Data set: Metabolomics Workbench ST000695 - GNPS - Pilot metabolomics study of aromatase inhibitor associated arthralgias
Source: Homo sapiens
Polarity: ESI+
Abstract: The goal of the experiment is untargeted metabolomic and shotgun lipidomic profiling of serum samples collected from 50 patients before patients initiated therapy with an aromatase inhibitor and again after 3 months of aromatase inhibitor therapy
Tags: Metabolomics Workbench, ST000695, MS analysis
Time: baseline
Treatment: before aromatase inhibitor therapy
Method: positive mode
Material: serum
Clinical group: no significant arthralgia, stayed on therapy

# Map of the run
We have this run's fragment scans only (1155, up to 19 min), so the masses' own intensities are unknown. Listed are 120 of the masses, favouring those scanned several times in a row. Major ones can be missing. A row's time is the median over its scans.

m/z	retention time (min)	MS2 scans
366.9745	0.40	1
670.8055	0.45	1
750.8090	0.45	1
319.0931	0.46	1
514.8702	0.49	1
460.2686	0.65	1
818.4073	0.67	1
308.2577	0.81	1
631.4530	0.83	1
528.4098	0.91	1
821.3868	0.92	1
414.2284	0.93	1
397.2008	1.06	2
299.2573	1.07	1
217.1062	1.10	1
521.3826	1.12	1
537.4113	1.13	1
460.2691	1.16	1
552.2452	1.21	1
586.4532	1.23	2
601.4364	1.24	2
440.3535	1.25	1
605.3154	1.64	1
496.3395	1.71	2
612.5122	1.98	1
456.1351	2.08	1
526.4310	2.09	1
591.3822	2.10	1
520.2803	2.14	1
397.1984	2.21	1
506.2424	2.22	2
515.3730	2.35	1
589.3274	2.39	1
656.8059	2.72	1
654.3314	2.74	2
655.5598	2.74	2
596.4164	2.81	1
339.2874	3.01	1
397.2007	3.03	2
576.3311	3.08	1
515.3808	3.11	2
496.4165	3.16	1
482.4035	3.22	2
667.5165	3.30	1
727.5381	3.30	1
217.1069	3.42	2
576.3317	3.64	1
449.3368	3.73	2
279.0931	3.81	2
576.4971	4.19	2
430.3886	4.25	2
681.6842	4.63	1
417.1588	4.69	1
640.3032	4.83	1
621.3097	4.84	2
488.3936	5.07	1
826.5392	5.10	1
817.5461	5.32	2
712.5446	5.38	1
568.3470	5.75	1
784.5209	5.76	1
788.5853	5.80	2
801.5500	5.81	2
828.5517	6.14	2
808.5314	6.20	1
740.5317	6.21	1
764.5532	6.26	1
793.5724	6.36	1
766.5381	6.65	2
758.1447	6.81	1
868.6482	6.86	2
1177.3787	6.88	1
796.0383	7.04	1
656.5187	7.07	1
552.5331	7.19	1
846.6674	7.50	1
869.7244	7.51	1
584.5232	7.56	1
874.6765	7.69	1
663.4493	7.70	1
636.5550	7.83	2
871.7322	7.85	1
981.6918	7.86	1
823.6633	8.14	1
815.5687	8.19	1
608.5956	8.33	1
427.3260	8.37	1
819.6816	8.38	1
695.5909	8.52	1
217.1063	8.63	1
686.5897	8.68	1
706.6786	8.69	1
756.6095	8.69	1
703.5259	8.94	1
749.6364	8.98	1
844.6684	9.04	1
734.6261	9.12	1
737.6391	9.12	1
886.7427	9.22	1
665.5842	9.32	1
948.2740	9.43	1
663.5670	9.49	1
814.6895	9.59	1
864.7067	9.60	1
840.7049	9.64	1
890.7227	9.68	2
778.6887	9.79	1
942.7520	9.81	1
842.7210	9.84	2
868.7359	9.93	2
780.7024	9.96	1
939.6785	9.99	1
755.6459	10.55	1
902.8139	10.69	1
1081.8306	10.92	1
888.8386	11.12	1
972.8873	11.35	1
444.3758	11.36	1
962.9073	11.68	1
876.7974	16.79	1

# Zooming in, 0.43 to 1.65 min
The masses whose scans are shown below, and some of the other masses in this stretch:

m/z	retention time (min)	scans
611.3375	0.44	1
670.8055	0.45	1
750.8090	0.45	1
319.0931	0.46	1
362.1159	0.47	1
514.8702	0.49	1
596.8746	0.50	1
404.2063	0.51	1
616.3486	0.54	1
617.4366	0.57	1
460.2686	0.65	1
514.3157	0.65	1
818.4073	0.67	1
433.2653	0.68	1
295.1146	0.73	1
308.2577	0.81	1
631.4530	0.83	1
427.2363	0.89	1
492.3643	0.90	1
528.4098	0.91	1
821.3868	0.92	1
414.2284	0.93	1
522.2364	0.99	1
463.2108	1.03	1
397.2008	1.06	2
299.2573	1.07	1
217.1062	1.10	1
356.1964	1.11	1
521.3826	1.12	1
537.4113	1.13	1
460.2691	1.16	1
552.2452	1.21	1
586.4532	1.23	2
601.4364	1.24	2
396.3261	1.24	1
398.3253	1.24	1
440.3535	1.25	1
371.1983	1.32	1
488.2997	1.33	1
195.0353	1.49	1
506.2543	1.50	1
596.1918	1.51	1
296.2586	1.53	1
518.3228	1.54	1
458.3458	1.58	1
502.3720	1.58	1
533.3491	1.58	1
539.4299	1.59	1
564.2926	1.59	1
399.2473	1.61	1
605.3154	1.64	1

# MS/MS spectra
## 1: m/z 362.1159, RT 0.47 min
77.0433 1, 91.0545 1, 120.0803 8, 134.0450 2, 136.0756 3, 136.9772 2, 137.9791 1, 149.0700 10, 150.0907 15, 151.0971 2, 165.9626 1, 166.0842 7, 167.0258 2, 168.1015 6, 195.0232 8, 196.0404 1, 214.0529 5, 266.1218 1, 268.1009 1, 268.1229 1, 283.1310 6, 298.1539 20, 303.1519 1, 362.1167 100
[M+H]+ of C17H19N3O4S: Omeprazole sulfone, COc1ccc2nc(S(=O)(=O)Cc3ncc(C)c(OC)c3C)[nH]c2c1.
Candidates for C17H19N3O4S [M+H]+, with the chance of each: Omeprazole sulfone, COc1ccc2nc(S(=O)(=O)Cc3ncc(C)c(OC)c3C)[nH]c2c1, p=93%; something else, p=7%
Peaks: 362.1167 C17H20N3O4S+ (precursor); 298.1539 C17H20N3O2+; 283.1310 C16H17N3O2+•; 214.0529 C9H12NO3S+ (*S(=O)(=O)Cc1ncc(C)c(OC)c1C); 168.1015 C9H14NO2+; 150.0907 C9H12NO+ (*Cc1ncc(C)c(OC)c1C); 149.0700 C8H9N2O+ (*c1nc2ccc(OC)cc2[nH]1); 136.0756 C8H10NO+ (*c1ncc(C)c(OC)c1C); 134.0450 C4H8NO4+; 120.0803 C8H10N+

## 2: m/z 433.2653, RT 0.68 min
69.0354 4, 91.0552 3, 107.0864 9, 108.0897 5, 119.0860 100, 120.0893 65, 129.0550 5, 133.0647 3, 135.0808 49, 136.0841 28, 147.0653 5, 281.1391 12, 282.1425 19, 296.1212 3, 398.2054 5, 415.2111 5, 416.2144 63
Low-mass fragments fit 119.0860 C9H11+, 107.0864 C8H11+.

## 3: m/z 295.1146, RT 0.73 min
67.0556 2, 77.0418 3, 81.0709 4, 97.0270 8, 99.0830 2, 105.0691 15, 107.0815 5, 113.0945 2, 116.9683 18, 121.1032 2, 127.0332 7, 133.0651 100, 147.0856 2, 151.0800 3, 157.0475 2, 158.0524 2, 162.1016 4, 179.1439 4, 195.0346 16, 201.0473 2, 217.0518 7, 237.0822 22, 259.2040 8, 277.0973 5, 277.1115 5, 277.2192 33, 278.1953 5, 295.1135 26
Tentative composition C15H19O6+. The call may need more than this one scan.
Candidates for C15H18O6 [M+H]+, with the chance of each: COc1cc(O)c2c(c1)C1CC(O)C(O)CC1(C)OC2=O, p=16%; something else, p=84%
Peaks: 179.1439 C12H19O+; 133.0651 C9H9O+; 105.0691 C8H9+; 81.0709 C6H9+

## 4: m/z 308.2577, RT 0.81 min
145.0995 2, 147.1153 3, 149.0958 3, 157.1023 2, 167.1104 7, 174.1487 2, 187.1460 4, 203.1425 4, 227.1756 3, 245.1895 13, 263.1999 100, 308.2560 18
The ion is C19H34NO2+.
Peaks: 308.2560 C19H34NO2+ (precursor); 263.1999 C17H27O2+; 245.1895 C17H25O+

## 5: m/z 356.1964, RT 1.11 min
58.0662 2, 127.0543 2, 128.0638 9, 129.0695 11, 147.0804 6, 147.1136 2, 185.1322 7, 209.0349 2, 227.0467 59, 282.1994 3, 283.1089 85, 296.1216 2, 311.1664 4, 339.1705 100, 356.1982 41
Precursor loses NH3 to 339.1705. Candidate ion formulas, none certain: C20H26N3O3+, score 0.86. If right, neutral C20H25N3O3, [M+H]+. If C20H26N3O3+: peaks explained: 339.1705 C20H23N2O3+, 283.1089 C16H15N2O3+, 227.0467 C12H7N2O3+, 185.1322 C14H17+, 147.0804 C10H11O+, 129.0695 C10H9+.

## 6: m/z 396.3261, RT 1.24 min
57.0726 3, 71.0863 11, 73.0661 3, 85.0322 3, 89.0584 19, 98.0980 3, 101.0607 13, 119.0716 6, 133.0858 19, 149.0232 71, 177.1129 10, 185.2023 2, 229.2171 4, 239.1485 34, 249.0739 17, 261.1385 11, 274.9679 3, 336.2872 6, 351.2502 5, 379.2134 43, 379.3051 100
Low-mass fragments fit 101.0607 C5H9O2+, 71.0863 C5H11+.

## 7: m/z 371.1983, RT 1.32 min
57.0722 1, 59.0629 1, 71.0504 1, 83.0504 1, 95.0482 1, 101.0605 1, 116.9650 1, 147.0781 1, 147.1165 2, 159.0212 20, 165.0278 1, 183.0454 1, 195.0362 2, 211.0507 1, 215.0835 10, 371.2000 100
Likely metal adduct ion.

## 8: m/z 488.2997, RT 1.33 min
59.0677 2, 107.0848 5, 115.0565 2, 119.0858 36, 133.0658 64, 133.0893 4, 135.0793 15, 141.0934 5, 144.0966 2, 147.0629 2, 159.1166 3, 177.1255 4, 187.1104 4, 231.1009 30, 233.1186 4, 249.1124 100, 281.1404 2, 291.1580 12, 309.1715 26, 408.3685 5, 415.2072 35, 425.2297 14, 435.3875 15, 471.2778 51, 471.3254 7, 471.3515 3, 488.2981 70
Tentative composition C28H42NO6+.
Peaks: 488.2981 C28H42NO6+ (precursor); 471.2778 C28H39O6+; 309.1715 C17H25O5+; 291.1580 C17H23O4+; 249.1124 C14H17O4+; 233.1186 C14H17O3+; 231.1009 C14H15O3+; 133.0658 C9H9O+; 119.0858 C9H11+; 107.0848 C8H11+

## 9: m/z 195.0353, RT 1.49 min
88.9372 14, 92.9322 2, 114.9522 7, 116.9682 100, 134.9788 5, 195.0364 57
Likely inorganic or metal-containing ion.

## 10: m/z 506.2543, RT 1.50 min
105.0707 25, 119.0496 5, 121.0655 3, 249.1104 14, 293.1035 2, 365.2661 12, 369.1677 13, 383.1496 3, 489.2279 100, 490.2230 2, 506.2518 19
Tentative composition C30H36NO6+.
Peaks: 506.2518 C30H36NO6+ (precursor); 489.2279 C30H33O6+; 369.1677 C22H25O5+; 119.0496 C8H7O+; 105.0707 C8H9+

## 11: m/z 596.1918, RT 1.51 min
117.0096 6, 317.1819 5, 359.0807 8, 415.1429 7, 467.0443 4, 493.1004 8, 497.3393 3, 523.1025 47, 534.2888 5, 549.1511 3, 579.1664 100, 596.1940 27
Precursor loses NH3 to 579.1664. Candidate ion formulas, none certain: C22H34N3O16+, score 0.32.

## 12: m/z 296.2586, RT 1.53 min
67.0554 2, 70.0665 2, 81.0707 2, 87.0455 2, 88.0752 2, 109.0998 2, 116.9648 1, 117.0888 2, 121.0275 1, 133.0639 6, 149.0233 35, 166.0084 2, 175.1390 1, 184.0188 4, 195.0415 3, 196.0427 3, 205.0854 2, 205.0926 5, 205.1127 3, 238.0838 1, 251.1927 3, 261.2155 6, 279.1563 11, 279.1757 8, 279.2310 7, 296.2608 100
Tentative composition C18H34NO2+. The call may need more than this one scan.

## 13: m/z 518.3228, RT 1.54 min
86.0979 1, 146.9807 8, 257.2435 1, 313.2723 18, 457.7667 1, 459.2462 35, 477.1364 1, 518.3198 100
Tentatively the lipid LPC 16:0 (C24H50NO7P, [M+Na]+).
Peaks: 518.3198 C24H50NNaO7P+ (precursor); 459.2462 C21H41NaO7P+; 313.2723 C19H37O3+

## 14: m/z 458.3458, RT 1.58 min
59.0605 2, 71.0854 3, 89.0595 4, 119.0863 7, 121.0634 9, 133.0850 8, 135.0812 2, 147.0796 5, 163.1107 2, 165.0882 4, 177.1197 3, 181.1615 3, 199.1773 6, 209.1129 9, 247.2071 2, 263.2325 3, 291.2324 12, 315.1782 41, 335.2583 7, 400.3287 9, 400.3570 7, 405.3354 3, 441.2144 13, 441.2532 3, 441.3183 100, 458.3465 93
Tentative composition C25H48NO6+. The call may need more than this one scan.

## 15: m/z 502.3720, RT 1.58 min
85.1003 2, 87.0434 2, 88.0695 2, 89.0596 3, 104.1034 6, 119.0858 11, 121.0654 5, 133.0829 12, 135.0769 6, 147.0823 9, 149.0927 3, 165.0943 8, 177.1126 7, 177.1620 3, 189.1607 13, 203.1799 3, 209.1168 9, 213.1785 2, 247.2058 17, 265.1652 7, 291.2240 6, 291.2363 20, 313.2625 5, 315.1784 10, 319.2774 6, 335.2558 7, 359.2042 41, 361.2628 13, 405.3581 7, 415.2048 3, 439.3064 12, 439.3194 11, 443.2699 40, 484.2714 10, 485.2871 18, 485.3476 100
Precursor loses NH3 to 485.3476. Low-mass fragments fit 121.0654 C8H9O+, 119.0858 C9H11+.

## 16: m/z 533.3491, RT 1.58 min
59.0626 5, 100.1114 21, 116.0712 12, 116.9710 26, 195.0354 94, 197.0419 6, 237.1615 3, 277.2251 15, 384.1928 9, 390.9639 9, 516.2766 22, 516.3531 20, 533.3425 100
Low-mass fragments fit 116.0712 C5H10NO2+, 100.1114 C6H14N+.

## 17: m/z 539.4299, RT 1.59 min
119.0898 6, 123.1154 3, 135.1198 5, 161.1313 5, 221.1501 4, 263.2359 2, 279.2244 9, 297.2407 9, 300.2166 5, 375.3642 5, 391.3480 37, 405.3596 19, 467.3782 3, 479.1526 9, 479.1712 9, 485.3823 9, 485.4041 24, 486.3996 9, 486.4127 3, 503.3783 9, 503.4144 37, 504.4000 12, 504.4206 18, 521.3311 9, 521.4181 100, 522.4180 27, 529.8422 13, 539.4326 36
Tentative composition C32H59O6+.

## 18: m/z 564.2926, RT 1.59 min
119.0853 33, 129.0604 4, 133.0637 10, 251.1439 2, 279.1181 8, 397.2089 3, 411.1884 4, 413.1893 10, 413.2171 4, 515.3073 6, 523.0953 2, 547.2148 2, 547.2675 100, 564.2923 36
Tentative composition C33H42NO7+.
Peaks: 564.2923 C33H42NO7+ (precursor); 547.2675 C33H39O7+; 279.1181 C22H15+; 119.0853 C9H11+

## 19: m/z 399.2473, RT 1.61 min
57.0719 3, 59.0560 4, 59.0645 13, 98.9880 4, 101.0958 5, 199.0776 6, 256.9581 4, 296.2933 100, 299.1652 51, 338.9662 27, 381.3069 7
The ion is C18H40O7P+. A better scan would help confirm this.

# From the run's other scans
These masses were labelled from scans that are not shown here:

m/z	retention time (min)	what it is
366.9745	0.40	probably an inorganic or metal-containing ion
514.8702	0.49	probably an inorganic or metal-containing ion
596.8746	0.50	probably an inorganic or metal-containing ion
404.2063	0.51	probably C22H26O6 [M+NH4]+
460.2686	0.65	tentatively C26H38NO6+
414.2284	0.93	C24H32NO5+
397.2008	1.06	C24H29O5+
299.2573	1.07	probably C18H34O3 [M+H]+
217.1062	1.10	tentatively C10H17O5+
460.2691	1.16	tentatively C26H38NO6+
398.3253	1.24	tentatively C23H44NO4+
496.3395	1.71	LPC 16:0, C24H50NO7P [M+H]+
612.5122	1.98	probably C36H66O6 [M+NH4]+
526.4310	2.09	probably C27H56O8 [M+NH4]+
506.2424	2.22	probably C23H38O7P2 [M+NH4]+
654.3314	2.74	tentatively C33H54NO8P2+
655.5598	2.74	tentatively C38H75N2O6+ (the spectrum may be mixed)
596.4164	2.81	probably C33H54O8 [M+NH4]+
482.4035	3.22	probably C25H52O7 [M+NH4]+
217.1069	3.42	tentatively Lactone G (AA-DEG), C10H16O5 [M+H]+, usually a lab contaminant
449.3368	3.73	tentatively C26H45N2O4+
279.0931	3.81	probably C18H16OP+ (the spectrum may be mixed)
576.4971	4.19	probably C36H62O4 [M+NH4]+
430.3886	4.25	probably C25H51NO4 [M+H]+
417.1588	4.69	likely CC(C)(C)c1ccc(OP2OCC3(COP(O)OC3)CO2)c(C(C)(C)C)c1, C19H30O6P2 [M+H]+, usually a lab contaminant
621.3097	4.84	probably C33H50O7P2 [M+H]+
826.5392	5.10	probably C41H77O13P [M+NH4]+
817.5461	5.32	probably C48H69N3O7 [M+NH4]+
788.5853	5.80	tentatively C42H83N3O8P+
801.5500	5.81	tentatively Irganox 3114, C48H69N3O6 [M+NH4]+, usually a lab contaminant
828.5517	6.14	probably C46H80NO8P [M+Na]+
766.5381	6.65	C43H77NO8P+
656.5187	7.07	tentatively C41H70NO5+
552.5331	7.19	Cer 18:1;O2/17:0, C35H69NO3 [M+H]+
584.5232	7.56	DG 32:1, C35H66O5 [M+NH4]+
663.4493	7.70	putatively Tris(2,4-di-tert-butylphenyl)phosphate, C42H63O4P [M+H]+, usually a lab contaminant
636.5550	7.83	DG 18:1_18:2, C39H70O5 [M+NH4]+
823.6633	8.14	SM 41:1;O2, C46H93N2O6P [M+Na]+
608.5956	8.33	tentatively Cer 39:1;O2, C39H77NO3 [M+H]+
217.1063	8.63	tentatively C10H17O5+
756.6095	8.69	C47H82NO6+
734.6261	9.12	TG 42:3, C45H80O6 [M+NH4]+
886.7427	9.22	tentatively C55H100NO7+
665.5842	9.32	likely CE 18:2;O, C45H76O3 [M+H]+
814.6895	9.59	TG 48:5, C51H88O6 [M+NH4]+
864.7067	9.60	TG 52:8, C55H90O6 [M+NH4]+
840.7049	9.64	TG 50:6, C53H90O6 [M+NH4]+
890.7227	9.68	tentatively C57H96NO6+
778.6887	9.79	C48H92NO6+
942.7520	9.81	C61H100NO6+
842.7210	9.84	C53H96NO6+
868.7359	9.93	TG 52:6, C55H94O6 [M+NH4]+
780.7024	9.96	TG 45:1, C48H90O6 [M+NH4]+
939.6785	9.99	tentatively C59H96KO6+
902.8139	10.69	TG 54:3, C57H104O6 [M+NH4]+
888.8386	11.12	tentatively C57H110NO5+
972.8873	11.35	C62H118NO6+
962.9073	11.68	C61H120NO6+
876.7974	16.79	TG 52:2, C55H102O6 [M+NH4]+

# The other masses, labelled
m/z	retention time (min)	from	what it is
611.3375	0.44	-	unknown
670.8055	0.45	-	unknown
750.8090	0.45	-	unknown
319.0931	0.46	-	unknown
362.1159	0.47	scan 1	Omeprazole sulfone, C17H19N3O4S [M+H]+
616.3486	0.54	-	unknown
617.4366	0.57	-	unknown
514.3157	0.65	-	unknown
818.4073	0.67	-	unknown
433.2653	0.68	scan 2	unknown
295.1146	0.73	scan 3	tentatively C15H19O6+
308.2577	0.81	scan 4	C19H34NO2+
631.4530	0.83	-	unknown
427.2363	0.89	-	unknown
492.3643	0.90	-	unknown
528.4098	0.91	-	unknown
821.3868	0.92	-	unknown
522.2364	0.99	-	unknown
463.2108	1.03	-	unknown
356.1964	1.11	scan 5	unknown
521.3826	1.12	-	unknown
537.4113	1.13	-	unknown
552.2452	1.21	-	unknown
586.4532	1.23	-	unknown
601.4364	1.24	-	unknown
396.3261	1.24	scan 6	unknown
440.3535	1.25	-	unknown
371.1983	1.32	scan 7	probably a metal adduct ion
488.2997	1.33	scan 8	tentatively C28H42NO6+
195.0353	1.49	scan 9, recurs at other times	probably an inorganic or metal-containing ion (perhaps background, or a peak's tail)
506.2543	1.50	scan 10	tentatively C30H36NO6+
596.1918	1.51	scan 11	unknown
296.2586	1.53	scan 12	tentatively C18H34NO2+
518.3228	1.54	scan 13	tentatively LPC 16:0, C24H50NO7P [M+Na]+
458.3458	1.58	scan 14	tentatively C25H48NO6+
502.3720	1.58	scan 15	unknown
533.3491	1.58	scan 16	unknown
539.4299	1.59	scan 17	tentatively C32H59O6+
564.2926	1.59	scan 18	tentatively C33H42NO7+
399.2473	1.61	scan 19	probably C18H40O7P+
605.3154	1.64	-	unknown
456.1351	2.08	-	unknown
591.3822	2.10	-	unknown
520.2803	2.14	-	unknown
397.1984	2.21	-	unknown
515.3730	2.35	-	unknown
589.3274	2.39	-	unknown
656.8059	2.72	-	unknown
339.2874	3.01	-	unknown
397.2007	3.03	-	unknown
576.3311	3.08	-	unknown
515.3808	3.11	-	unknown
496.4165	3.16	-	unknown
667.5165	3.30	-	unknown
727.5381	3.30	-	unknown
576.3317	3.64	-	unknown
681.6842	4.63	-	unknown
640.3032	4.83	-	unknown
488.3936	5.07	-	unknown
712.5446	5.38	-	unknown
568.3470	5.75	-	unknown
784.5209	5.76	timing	probably [M+H]+ of the molecule that gives 801.5500 (tentatively Irganox 3114), usually a lab contaminant
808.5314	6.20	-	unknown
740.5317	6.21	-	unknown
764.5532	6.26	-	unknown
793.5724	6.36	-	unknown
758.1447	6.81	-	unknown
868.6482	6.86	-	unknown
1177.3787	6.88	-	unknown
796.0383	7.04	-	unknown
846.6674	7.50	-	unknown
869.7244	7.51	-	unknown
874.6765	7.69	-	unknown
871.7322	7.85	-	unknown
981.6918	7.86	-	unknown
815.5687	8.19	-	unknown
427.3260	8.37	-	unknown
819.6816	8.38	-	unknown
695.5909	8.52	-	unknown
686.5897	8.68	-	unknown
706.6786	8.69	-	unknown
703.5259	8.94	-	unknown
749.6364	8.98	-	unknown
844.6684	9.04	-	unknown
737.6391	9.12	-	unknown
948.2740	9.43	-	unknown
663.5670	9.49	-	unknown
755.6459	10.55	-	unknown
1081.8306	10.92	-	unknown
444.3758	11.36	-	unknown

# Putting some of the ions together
- At 5.81 min, 2 masses probably come from one molecule, tentatively Irganox 3114 (C48H69N3O6), usually a lab contaminant: 801.5500 [M+NH4]+ and 784.5209 [M+H]+.